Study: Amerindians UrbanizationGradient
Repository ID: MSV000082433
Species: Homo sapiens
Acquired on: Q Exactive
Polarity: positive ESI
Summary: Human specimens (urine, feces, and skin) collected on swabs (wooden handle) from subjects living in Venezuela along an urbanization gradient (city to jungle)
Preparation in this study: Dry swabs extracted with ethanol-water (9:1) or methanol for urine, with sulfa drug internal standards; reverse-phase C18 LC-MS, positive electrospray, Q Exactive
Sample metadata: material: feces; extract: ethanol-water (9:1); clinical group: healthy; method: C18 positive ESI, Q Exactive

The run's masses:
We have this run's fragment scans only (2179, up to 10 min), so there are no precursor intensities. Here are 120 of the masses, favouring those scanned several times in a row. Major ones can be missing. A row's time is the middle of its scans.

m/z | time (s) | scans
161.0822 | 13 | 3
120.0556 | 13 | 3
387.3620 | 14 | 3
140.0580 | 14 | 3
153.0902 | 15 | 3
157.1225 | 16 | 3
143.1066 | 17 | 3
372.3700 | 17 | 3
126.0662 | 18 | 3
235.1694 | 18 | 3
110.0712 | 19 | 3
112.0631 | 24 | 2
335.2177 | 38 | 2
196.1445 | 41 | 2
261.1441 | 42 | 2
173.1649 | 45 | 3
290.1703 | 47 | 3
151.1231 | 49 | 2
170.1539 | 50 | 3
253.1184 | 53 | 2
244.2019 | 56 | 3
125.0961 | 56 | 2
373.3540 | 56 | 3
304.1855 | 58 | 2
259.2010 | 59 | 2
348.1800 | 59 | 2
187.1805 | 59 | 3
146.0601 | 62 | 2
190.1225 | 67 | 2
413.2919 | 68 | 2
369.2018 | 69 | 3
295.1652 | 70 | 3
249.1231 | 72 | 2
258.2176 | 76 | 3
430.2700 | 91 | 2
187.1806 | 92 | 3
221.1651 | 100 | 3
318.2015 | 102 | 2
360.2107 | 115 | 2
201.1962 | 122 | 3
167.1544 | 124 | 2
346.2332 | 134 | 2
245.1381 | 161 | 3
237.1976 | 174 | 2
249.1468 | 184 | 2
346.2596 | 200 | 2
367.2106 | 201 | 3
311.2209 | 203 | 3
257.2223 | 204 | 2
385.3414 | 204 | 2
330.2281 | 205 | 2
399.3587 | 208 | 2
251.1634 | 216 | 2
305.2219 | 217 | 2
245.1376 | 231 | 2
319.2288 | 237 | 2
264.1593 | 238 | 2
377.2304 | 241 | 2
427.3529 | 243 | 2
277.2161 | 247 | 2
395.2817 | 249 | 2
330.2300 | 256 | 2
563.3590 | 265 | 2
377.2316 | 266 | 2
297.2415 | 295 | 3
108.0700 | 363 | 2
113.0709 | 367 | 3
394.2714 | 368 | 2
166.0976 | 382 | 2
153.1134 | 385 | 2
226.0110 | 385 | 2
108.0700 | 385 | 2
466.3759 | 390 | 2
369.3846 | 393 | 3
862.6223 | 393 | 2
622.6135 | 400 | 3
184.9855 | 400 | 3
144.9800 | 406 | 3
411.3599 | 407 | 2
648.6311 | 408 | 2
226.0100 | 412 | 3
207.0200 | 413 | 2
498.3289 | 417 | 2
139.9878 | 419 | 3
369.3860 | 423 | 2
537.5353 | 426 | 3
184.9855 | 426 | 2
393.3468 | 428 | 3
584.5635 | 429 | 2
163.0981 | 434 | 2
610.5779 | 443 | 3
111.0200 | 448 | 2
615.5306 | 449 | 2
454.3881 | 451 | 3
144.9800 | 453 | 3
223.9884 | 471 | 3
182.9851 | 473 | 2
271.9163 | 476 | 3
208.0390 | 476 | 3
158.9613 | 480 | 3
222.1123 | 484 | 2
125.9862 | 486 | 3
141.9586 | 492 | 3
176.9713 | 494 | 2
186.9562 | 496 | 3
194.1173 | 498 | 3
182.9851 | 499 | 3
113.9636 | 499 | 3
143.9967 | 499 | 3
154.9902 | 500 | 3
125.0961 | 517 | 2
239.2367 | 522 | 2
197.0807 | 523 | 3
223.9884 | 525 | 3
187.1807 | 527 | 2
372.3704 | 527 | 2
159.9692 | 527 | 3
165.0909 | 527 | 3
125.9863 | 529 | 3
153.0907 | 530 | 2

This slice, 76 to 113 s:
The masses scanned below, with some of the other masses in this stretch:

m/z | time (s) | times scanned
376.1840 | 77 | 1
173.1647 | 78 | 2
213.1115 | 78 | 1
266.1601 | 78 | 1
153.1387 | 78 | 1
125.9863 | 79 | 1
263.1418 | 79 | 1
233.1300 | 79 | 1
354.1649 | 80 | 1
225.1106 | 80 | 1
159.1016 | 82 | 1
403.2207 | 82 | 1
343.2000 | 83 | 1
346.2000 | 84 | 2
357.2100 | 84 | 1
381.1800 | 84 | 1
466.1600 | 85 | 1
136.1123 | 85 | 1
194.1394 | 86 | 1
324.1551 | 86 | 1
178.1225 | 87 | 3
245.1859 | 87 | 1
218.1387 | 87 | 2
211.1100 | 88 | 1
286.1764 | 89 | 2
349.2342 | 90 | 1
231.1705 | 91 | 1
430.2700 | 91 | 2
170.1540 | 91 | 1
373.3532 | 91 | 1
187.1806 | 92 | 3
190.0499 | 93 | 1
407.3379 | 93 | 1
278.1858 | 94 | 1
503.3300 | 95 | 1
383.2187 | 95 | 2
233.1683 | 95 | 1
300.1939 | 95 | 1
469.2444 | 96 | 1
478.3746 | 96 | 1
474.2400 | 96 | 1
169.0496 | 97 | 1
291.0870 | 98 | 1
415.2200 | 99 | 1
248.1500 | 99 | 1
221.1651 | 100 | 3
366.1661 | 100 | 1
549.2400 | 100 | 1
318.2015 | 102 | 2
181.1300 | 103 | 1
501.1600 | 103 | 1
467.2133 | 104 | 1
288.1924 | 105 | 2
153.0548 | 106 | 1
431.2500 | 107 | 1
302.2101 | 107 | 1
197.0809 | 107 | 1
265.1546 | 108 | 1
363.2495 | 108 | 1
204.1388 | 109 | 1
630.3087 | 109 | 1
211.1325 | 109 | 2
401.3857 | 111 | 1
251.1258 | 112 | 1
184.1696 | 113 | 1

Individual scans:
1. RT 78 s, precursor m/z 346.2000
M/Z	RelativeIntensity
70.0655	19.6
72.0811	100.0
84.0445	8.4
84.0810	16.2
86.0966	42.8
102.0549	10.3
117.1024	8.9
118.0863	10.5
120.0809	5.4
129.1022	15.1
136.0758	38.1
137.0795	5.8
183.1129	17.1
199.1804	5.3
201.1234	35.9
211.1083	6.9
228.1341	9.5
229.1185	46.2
Ion C15H28N3O6+, likely [M+H]+ of C15H27N3O6; structure open. (p = 0.95).
Peak assignments: 70.0655: C4H8N+ | 72.0811: C4H10N+ | 84.0445: C4H6NO+ | 84.0810: C5H10N+ | 86.0966: C5H12N+ | 102.0549: C4H8NO2+ | 117.1024: C5H13N2O+ | 118.0863: C5H12NO2+ | 120.0809: C8H10N+ | 129.1022: C6H13N2O+ | 136.0758: C8H10NO+ | 183.1129: C9H15N2O2+ | 199.1804: C11H23N2O+ | 201.1234: C9H17N2O3+ | 211.1083: C10H15N2O3+ | 228.1341: C10H18N3O3+ | 229.1185: C10H17N2O4+

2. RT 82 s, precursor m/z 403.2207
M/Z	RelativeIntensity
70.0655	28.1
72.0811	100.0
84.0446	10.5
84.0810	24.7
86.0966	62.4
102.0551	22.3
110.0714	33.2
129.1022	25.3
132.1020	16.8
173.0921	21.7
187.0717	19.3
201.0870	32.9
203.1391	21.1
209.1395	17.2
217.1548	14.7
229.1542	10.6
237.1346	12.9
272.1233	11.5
Ion C17H31N4O7+, likely [M+H]+ of C17H30N4O7; structure open. (p = 0.94).
Peak assignments: 70.0655: C4H8N+ | 72.0811: C4H10N+ | 84.0446: C4H6NO+ | 84.0810: C5H10N+ | 86.0966: C5H12N+ | 102.0551: C4H8NO2+ | 110.0714: C5H8N3+ | 129.1022: C6H13N2O+ | 132.1020: C6H14NO2+ | 173.0921: C7H13N2O3+ | 187.0717: C7H11N2O4+ | 201.0870: C8H13N2O4+ | 203.1391: C9H19N2O3+ | 217.1548: C10H21N2O3+ | 229.1542: C11H21N2O3+ | 272.1233: C11H18N3O5+

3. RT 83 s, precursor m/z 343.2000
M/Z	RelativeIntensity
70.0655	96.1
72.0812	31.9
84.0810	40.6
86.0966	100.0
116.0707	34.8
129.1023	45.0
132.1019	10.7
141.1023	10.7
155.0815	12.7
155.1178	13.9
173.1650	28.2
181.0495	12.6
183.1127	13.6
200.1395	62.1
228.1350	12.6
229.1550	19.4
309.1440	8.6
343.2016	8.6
Ion C15H27N4O5+, likely [M+H]+ of C15H26N4O5; structure open. (p = 0.97).
Chance of each structure for C15H26N4O5 [M+H]+: Asn-Ile-Pro, CCC(C)C(NC(=O)C(N)CC(N)=O)C(=O)N1CCCC1C(=O)O 0.12 | Asn-Leu-Pro, CC(C)CC(NC(=O)C(N)CC(N)=O)C(=O)N1CCCC1C(=O)O 0.06 | not listed 0.82
Peak assignments: 70.0655: C4H8N+ | 72.0812: C4H10N+ | 84.0810: C5H10N+ | 86.0966: C5H12N+ | 116.0707: C5H10NO2+ | 129.1023: C6H13N2O+ | 132.1019: C6H14NO2+ | 141.1023: C7H13N2O+ | 155.0815: C7H11N2O2+ | 155.1178: C8H15N2O+ | 173.1650: C9H21N2O+ | 181.0495: C9H9O4+ | 183.1127: C9H15N2O2+ | 200.1395: C9H18N3O2+ | 228.1350: C10H18N3O3+ | 229.1550: C11H21N2O3+ | 343.2016: precursor

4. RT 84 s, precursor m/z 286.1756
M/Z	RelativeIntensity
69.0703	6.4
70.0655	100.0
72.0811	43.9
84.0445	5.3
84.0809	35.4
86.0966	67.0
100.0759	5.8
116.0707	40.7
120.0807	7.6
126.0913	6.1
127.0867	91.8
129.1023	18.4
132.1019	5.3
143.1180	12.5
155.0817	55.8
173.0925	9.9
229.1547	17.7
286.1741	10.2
Ion C13H24N3O4+, likely [M+H]+ of C13H23N3O4; structure open. (p = 0.97).
Chance of each structure for C13H23N3O4 [M+H]+: Gly-Pro-Ile, CCC(C)C(NC(=O)C1CCCN1C(=O)CN)C(=O)O 0.15 | Gly-Pro-Leu, CC(C)CC(NC(=O)C1CCCN1C(=O)CN)C(=O)O 0.10 | not listed 0.75
Peak assignments: 69.0703: C5H9+ | 70.0655: C4H8N+ | 72.0811: C4H10N+ | 84.0445: C4H6NO+ | 84.0809: C5H10N+ | 86.0966: C5H12N+ | 100.0759: C5H10NO+ | 116.0707: C5H10NO2+ | 120.0807: C8H10N+ | 126.0913: C7H12NO+ | 127.0867: C6H11N2O+ | 129.1023: C6H13N2O+ | 132.1019: C6H14NO2+ | 143.1180: C7H15N2O+ | 155.0817: C7H11N2O2+ | 173.0925: C7H13N2O3+ | 229.1547: C11H21N2O3+ | 286.1741: precursor

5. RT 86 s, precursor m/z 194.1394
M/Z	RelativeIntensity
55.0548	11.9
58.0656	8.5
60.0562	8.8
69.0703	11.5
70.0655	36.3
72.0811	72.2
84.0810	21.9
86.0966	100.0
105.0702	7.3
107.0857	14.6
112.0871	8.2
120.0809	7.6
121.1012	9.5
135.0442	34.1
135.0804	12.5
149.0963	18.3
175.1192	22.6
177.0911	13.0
Formula candidates: C8H20NO4+, score 0.10. Small ions: 86.0966 C5H12N+, 72.0811 C4H10N+, 58.0656 C3H8N+. Possible markers: 86.0966 (leucine or isoleucine immonium).

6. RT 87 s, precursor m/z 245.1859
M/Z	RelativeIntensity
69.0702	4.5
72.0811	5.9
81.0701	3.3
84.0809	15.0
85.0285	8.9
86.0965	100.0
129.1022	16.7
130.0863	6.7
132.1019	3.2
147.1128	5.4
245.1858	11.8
[M+H]+ of C12H24N2O3. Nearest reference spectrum Leucylleucine, CC(C)CC(N)C(=O)NC(CC(C)C)C(=O)O; the fit is partial, so an isomer is as likely. Alternative with the same formula: H-Leu-Ile-OH (CCC(C)C(NC(=O)C(N)CC(C)C)C(=O)O).
Peak assignments: 86.0965: C5H12N+ | 132.1019: C6H14NO2+ | 147.1128: C6H15N2O2+ | 245.1858: precursor

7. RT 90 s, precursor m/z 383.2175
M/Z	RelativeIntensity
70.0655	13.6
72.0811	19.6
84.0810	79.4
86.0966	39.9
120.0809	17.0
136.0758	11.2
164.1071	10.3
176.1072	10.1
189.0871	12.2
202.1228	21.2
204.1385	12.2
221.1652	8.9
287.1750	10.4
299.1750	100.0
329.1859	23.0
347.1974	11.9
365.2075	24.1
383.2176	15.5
Formula only (level 4): C19H30N2O6, [M+H]+.
Peak assignments: 70.0655: C4H8N+ | 72.0811: C4H10N+ | 84.0810: C5H10N+ | 86.0966: C5H12N+ | 120.0809: C8H10N+ | 136.0758: C8H10NO+ | 164.1071: C10H14NO+ | 176.1072: C11H14NO+ | 189.0871: C7H13N2O4+ | 202.1228: C13H16NO+ | 204.1385: C13H18NO+ | 221.1652: C13H21N2O+ | 287.1750: C17H23N2O2+ | 299.1750: C18H23N2O2+ | 329.1859: C19H25N2O3+ | 347.1974: C19H27N2O4+ | 365.2075: C19H29N2O5+ | 383.2176: precursor

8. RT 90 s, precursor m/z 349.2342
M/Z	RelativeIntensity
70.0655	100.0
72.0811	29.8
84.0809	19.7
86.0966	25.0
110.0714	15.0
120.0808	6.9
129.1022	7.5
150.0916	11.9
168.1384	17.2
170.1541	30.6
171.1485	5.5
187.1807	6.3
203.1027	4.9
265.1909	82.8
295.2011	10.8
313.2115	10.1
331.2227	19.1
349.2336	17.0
Ion formula probably C16H33N2O6+. This ion alone may not settle the call. (p = 0.64).
Peak assignments: 70.0655: C4H8N+ | 72.0811: C4H10N+ | 84.0809: C5H10N+ | 86.0966: C5H12N+ | 120.0808: C8H10N+ | 129.1022: C6H13N2O+ | 150.0916: C9H12NO+ | 168.1384: C10H18NO+ | 170.1541: C10H20NO+ | 171.1485: C9H19N2O+ | 187.1807: C10H23N2O+ | 203.1027: C8H15N2O4+ | 265.1909: C15H25N2O2+ | 295.2011: C16H27N2O3+ | 313.2115: C16H29N2O4+ | 331.2227: C16H31N2O5+ | 349.2336: precursor

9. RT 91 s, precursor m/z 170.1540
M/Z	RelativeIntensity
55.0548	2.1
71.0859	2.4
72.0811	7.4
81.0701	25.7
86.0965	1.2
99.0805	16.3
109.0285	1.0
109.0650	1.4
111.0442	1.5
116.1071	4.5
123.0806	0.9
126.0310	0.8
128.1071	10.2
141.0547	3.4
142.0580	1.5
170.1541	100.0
Ion formula C10H20NO+; adduct and structure open. (p = 1.00).
Chance of each structure for C10H21NO2 [M+H-H2O]+: N-(3-hydroxybutyl)-4-methylpentanamide, CC(C)CCC(=O)NCCC(C)O 0.19 | not listed 0.81
Peak assignments: 55.0548: C4H7+ | 71.0859: C5H11+ | 72.0811: C4H10N+ | 81.0701: C6H9+ | 86.0965: C5H12N+ | 99.0805: C6H11O+ | 116.1071: C6H14NO+ | 128.1071: C7H14NO+ | 170.1541: precursor

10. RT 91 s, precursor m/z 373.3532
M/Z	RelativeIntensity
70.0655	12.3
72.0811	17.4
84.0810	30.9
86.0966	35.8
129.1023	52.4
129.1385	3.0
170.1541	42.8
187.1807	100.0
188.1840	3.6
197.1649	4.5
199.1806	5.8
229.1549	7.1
Ion formula C20H45N4O2+; adduct and structure open. (p = 0.99).
Peak assignments: 70.0655: C4H8N+ | 72.0811: C4H10N+ | 84.0810: C5H10N+ | 86.0966: C5H12N+ | 129.1023: C6H13N2O+ | 170.1541: C10H20NO+ | 187.1807: C10H23N2O+ | 197.1649: C11H21N2O+ | 199.1806: C11H23N2O+

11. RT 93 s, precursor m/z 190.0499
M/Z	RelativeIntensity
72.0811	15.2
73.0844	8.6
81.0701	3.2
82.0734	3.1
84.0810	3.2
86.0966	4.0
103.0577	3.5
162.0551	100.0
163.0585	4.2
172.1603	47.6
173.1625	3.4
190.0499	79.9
Ion C10H8NO3+, likely [M+H]+ of C10H7NO3; structure open. (p = 0.86).
Chance of each structure for C10H7NO3 [M+H]+: Kynurenic acid, O=C(O)c1cc(=O)c2ccccc2[nH]1 0.33 | (8-hydroxyquinolin-2-yl) formate, O=COc1ccc2cccc(O)c2n1 0.07 | 4-acetyl-1,3-benzoxazole-2-carbaldehyde, CC(=O)c1cccc2oc(C=O)nc12 0.06 | not listed 0.54
Peak assignments: 162.0551: C9H8NO2+ | 190.0499: precursor

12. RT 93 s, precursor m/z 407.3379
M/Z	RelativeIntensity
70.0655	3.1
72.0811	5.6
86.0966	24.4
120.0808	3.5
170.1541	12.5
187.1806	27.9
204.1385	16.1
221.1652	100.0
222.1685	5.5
Formula candidates: C23H43N4O2+, score 0.63. If right, neutral C23H42N4O2, [M+H]+. Under C23H43N4O2+: fragments: 221.1652 C13H21N2O+, 204.1385 C13H18NO+, 187.1806 C10H23N2O+, 170.1541 C10H20NO+, 86.0966 C5H12N+, 72.0811 C4H10N+.

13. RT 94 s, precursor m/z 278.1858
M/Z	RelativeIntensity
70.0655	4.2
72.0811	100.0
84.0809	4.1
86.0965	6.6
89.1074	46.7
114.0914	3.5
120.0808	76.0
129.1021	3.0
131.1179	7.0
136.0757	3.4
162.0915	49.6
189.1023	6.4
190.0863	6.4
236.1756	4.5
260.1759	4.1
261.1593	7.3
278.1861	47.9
[M+H]+ of C15H23N3O2, probably 2-acetamido-N-(4-aminobutyl)-3-phenylpropanamide, CC(=O)NC(Cc1ccccc1)C(=O)NCCCCN. (p = 0.75). Class: Carboxylic acids and derivatives.
Chance of each structure for C15H23N3O2 [M+H]+: 2-acetamido-N-(4-aminobutyl)-3-phenylpropanamide, CC(=O)NC(Cc1ccccc1)C(=O)NCCCCN 0.75 | not listed 0.25
Peak assignments: 70.0655: C4H8N+ | 72.0811: C4H10N+ | 84.0809: C5H10N+ | 86.0965: C5H12N+ | 89.1074: C4H13N2+ | 120.0808: C8H10N+ phenylalanine immonium | 131.1179: C6H15N2O+ | 162.0915: C10H12NO+ | 189.1023: C11H13N2O+ | 190.0863: C11H12NO2+ | 236.1756: C13H22N3O+ | 260.1759: C15H22N3O+ | 261.1593: C15H21N2O2+ | 278.1861: precursor

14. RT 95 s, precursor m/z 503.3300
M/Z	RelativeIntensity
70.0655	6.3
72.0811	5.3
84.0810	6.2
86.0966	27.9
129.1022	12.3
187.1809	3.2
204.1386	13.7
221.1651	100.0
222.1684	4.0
Formula candidates: C29H47N2O3S+, score 0.22. Small ions: 86.0966 C5H12N+, 84.0810 C5H10N+, 72.0811 C4H10N+, 70.0655 C4H8N+. Possible markers: 86.0966 (leucine or isoleucine immonium).

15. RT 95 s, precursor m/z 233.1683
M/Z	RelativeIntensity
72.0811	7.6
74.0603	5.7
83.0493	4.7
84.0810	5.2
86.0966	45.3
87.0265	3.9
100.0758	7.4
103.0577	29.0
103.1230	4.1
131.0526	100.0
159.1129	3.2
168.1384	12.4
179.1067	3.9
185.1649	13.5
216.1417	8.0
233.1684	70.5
Ion C11H25N2OS+, likely [M+H]+ of C11H24N2OS; structure open. (p = 0.78).
Chance of each structure for C11H24N2OS [M+H]+: N-(5-aminopentyl)-6-sulfanylhexanamide, NCCCCCNC(=O)CCCCCS 0.33 | CCCC(C)(N)C(=O)NCC(C)CSC 0.08 | 2-amino-2-ethyl-N-(4-methylsulfanylbutan-2-yl)butanamide, CCC(N)(CC)C(=O)NC(C)CCSC 0.06 | not listed 0.53
Peak assignments: 72.0811: C4H10N+ | 74.0603: C3H8NO+ | 83.0493: C5H7O+ | 84.0810: C5H10N+ | 86.0966: C5H12N+ | 100.0758: C5H10NO+ | 103.0577: C5H11S+ | 103.1230: C5H15N2+ | 131.0526: C6H11OS+ | 168.1384: C10H18NO+ | 185.1649: C10H21N2O+ | 216.1417: C11H22NOS+ | 233.1684: precursor

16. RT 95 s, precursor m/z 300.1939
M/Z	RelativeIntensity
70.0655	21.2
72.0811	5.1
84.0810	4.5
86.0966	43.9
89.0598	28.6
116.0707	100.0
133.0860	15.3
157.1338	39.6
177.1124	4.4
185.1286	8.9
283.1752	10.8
Ion C14H26N3O4+, likely [M+H]+ of C14H25N3O4; structure open. (p = 0.77).
Chance of each structure for C14H25N3O4 [M+H]+: Leu-Ala-Pro, CC(C)CC(N)C(=O)NC(C)C(=O)N1CCCC1C(=O)O 0.08 | Ala-Ile-Pro, CCC(C)C(NC(=O)C(C)N)C(=O)N1CCCC1C(=O)O 0.05 | Ile-Ala-Pro, CCC(C)C(N)C(=O)NC(C)C(=O)N1CCCC1C(=O)O 0.04 | not listed 0.83
Peak assignments: 70.0655: C4H8N+ | 72.0811: C4H10N+ | 84.0810: C5H10N+ | 86.0966: C5H12N+ | 116.0707: C5H10NO2+ | 157.1338: C8H17N2O+ | 185.1286: C9H17N2O2+

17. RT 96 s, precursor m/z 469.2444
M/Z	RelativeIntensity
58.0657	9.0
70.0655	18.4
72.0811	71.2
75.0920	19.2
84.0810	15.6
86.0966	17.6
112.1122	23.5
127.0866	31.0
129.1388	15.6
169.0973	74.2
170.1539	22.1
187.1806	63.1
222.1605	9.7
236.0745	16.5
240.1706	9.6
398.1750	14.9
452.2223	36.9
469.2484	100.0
Formula candidates: C25H33N4O5+, score 0.11. Small ions: 129.1388 C7H17N2+, 112.1122 C7H14N+, 86.0966 C5H12N+, 84.0810 C5H10N+, 75.0920 C3H11N2+, 72.0811 C4H10N+, 70.0655 C4H8N+, 58.0657 C3H8N+. Possible markers: 86.0966 (leucine or isoleucine immonium), 84.0810 (lysine or pipecolate immonium), 70.0655 (proline immonium).

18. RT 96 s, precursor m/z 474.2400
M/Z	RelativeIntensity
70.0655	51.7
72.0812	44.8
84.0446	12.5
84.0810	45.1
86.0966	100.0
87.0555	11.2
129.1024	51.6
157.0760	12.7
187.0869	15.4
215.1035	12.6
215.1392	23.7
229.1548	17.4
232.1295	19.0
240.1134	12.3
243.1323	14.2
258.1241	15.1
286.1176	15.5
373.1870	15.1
Small ions: 157.0760 C10H9N2+, 87.0555 C3H7N2O+, 86.0966 C5H12N+, 84.0810 C5H10N+, 84.0446 C4H6NO+, 72.0812 C4H10N+, 70.0655 C4H8N+. Possible markers: 86.0966 (leucine or isoleucine immonium), 84.0810 (lysine or pipecolate immonium), 70.0655 (proline immonium).

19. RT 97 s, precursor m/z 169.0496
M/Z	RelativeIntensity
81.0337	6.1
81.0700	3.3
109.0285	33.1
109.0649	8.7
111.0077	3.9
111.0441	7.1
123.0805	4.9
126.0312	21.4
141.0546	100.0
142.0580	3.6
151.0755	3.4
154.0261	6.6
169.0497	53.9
Ion C8H9O4+, likely [M+H]+ of C8H8O4; structure open. (p = 0.83).
Peak assignments: 81.0337: C5H5O+ | 109.0285: C6H5O2+ | 111.0441: C6H7O2+ | 126.0312: C6H6O3+• | 141.0546: C7H9O3+ | 169.0497: precursor

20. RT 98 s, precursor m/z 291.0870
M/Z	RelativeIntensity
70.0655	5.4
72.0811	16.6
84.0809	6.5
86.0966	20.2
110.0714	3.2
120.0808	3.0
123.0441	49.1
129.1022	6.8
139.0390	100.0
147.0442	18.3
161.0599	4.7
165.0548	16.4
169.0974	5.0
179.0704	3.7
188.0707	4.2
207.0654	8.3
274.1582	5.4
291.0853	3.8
Small ions: 86.0966 C5H12N+, 84.0809 C5H10N+, 72.0811 C4H10N+, 70.0655 C4H8N+. Possible markers: 86.0966 (leucine or isoleucine immonium).

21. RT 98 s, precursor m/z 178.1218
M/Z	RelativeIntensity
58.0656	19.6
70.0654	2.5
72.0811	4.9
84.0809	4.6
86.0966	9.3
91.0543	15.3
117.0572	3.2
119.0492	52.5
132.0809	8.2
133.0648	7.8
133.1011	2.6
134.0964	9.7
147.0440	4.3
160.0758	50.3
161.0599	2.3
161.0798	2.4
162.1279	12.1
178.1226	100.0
Ion C11H16NO+, likely [M]+ of C11H16NO; structure open. (p = 0.74).
Chance of each structure for C11H16NO [M]+: (2-formylphenyl)methyl-trimethylazanium, C[N+](C)(C)Cc1ccccc1C=O 0.19 | (3-formylphenyl)methyl-trimethylazanium, C[N+](C)(C)Cc1cccc(C=O)c1 0.05 | trimethyl(phenacyl)azanium, C[N+](C)(C)CC(=O)c1ccccc1 0.03 | not listed 0.73
Peak assignments: 58.0656: C3H8N+ | 70.0654: C4H8N+ | 72.0811: C4H10N+ | 84.0809: C5H10N+ | 86.0966: C5H12N+ | 91.0543: C7H7+ | 119.0492: C8H7O+ | 132.0809: C9H10N+ | 133.0648: C9H9O+ | 133.1011: C10H13+ | 134.0964: C9H12N+ | 178.1226: precursor

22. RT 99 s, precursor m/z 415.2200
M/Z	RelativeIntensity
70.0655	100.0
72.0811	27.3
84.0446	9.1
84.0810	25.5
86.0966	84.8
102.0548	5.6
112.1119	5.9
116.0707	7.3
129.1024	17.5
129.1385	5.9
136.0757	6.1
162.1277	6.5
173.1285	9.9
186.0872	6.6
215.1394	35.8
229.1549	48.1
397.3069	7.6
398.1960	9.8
Formula candidates: C18H31N4O7+, score 0.27. Small ions: 162.1277 C11H16N+, 129.1385 C7H17N2+, 116.0707 C5H10NO2+, 112.1119 C7H14N+, 102.0548 C4H8NO2+, 86.0966 C5H12N+, 84.0810 C5H10N+, 84.0446 C4H6NO+, 72.0811 C4H10N+, 70.0655 C4H8N+. Possible markers: 86.0966 (leucine or isoleucine immonium), 84.0810 (lysine or pipecolate immonium), 70.0655 (proline immonium).

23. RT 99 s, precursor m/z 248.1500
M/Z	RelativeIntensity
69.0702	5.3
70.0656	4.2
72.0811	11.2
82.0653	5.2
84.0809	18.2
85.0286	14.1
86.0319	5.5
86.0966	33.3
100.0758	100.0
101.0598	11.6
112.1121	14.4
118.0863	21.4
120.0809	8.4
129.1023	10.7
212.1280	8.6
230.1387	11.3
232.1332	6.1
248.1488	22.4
Ion C11H22NO5+, likely [M+H]+ of C11H21NO5; structure open. (p = 0.96).
Chance of each structure for C11H21NO5 [M+H]+: 5-[(2,4-dihydroxy-3,3-dimethylbutanoyl)amino]pentanoic acid, CC(C)(CO)C(O)C(=O)NCCCCC(=O)O (in silico) 0.14 | CC(O)C(=O)CCNC(=O)C(O)C(C)(C)CO 0.03 | not listed 0.83
Peak assignments: 69.0702: C5H9+ | 70.0656: C4H8N+ | 72.0811: C4H10N+ | 82.0653: C5H8N+ | 84.0809: C5H10N+ | 85.0286: C4H5O2+ | 86.0966: C5H12N+ | 100.0758: C5H10NO+ | 101.0598: C5H9O2+ | 112.1121: C7H14N+ | 118.0863: C5H12NO2+ | 120.0809: C8H10N+ | 212.1280: C11H18NO3+ | 230.1387: C11H20NO4+ | 248.1488: precursor

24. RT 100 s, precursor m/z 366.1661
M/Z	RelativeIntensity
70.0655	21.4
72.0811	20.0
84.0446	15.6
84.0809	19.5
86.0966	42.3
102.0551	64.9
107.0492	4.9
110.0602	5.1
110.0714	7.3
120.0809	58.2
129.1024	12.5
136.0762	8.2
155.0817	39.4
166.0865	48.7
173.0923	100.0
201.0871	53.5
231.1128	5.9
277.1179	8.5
[M+H]+ of C17H23N3O6; a weak lead is Glu-Ala-Phe, CC(NC(=O)C(N)CCC(=O)O)C(=O)NC(Cc1ccccc1)C(=O)O or something close to it. (p = 0.52).
Chance of each structure for C17H23N3O6 [M+H]+: Glu-Ala-Phe, CC(NC(=O)C(N)CCC(=O)O)C(=O)NC(Cc1ccccc1)C(=O)O 0.42 | not listed 0.58
Peak assignments: 70.0655: C4H8N+ | 72.0811: C4H10N+ | 84.0446: C4H6NO+ | 84.0809: C5H10N+ | 86.0966: C5H12N+ | 102.0551: C4H8NO2+ | 107.0492: C7H7O+ | 110.0602: C6H8NO+ | 110.0714: C5H8N3+ | 120.0809: C8H10N+ | 129.1024: C6H13N2O+ | 136.0762: C8H10NO+ | 155.0817: C7H11N2O2+ | 166.0865: C9H12NO2+ | 173.0923: C7H13N2O3+ | 201.0871: C8H13N2O4+ | 231.1128: C13H15N2O2+ | 277.1179: C14H17N2O4+

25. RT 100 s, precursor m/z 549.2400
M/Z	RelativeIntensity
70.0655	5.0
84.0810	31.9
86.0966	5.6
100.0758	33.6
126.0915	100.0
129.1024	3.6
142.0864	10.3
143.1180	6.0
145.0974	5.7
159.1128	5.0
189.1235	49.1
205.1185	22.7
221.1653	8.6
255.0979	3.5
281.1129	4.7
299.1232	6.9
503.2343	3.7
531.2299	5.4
Ion C22H37N4O12+, likely [M+H]+ of C22H36N4O12; structure open. (p = 0.99).
Chance of each structure for C22H36N4O12 [M+H]+: CC(=O)NCCCCC(NC(=O)CC(O)(CC(=O)NC(CCCCN(O)C(C)=O)C(=O)O)C(=O)O)C(=O)O (in silico) 0.16 | not listed 0.84
Peak assignments: 70.0655: C4H8N+ | 84.0810: C5H10N+ | 86.0966: C5H12N+ | 100.0758: C5H10NO+ | 126.0915: C7H12NO+ | 142.0864: C7H12NO2+ | 143.1180: C7H15N2O+ | 145.0974: C6H13N2O2+ | 159.1128: C7H15N2O2+ | 189.1235: C8H17N2O3+ | 205.1185: C8H17N2O4+ | 221.1653: C13H21N2O+ | 281.1129: C13H17N2O5+ | 299.1232: C13H19N2O6+ | 531.2299: C22H35N4O11+

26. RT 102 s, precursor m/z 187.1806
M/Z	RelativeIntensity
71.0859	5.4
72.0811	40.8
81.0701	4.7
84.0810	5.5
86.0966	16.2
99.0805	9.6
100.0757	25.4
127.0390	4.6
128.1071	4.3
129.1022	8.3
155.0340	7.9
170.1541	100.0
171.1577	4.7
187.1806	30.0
[M+H]+ of C10H22N2O. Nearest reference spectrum putrescine-C6:0, CCCCCC(=O)NCCCCN; the fit is partial, so an isomer is as likely.
Peak assignments: 71.0859: C5H11+ | 72.0811: C4H10N+ | 81.0701: C6H9+ | 99.0805: C6H11O+ | 128.1071: C7H14NO+ | 170.1541: C10H20NO+ | 187.1806: precursor

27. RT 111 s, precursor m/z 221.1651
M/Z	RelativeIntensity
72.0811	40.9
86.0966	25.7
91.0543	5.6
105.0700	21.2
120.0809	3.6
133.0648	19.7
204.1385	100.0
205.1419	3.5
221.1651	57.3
Ion C13H21N2O+, likely [M+H]+ of C13H20N2O; structure open. (p = 0.98).
Peak assignments: 72.0811: C4H10N+ | 86.0966: C5H12N+ | 91.0543: C7H7+ | 105.0700: C8H9+ | 133.0648: C9H9O+ | 204.1385: C13H18NO+ | 221.1651: precursor

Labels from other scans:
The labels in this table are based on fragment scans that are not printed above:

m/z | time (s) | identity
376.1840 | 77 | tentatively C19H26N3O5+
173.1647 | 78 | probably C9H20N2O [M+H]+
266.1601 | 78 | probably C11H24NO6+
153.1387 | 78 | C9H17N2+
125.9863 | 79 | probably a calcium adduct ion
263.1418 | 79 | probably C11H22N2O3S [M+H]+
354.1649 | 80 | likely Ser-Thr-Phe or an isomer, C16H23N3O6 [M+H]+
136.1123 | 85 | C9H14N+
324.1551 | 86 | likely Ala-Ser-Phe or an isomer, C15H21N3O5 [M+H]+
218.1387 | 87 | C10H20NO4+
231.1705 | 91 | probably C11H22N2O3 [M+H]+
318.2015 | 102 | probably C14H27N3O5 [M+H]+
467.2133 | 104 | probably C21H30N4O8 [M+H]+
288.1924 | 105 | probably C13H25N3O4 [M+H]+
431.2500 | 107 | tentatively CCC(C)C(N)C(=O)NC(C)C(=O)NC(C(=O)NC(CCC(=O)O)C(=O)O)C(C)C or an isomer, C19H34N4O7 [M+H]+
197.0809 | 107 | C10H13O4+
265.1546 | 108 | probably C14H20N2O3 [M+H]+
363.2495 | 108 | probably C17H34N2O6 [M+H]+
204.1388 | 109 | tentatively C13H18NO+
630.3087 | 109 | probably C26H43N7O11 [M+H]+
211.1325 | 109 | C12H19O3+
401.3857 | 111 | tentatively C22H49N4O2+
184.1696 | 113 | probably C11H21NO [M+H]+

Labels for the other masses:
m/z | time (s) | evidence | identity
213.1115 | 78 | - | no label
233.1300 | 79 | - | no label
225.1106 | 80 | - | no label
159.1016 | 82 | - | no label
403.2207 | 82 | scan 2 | probably C17H30N4O7 [M+H]+
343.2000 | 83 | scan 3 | probably C15H26N4O5 [M+H]+
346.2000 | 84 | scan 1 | probably C15H27N3O6 [M+H]+
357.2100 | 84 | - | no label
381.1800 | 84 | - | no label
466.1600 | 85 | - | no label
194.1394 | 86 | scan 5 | no label
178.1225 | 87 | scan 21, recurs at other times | probably C11H16NO [M]+ (perhaps background, or a peak's tail)
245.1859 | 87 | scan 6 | tentatively Leucylleucine or an isomer, C12H24N2O3 [M+H]+
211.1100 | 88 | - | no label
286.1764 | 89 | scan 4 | probably C13H23N3O4 [M+H]+
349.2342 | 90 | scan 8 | tentatively C16H33N2O6+
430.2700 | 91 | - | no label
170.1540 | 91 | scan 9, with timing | probably [M+H-NH3]+ of the molecule that gives 187.1806 (tentatively putrescine-C6:0 or an isomer)
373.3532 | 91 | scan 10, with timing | probably [2M+H]+ of the molecule that gives 187.1806 (tentatively putrescine-C6:0 or an isomer)
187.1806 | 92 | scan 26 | tentatively putrescine-C6:0 or an isomer, C10H22N2O [M+H]+
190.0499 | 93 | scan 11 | probably C10H7NO3 [M+H]+
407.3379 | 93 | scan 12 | no label
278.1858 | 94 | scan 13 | likely 2-acetamido-N-(4-aminobutyl)-3-phenylpropanamide, C15H23N3O2 [M+H]+
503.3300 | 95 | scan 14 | no label
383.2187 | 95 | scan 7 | probably C19H30N2O6 [M+H]+
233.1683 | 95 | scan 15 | probably C11H24N2OS [M+H]+
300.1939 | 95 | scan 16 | probably C14H25N3O4 [M+H]+
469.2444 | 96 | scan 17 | no label
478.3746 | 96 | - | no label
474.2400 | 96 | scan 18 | no label
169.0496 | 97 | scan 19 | probably C8H8O4 [M+H]+
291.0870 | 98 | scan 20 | no label
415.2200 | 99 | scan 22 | no label
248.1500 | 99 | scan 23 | probably C11H21NO5 [M+H]+
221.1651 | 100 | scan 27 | probably C13H20N2O [M+H]+
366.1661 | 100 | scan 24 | tentatively Glu-Ala-Phe or an isomer, C17H23N3O6 [M+H]+
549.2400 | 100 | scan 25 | probably C22H36N4O12 [M+H]+
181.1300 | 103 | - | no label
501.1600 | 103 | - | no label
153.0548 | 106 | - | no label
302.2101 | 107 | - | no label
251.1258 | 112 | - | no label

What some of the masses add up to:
- At 92 s, 3 masses probably come from one molecule, tentatively putrescine-C6:0 or an isomer (C10H22N2O): 187.1806 [M+H]+, 373.3532 [2M+H]+ and 170.1540 [M+H-NH3]+.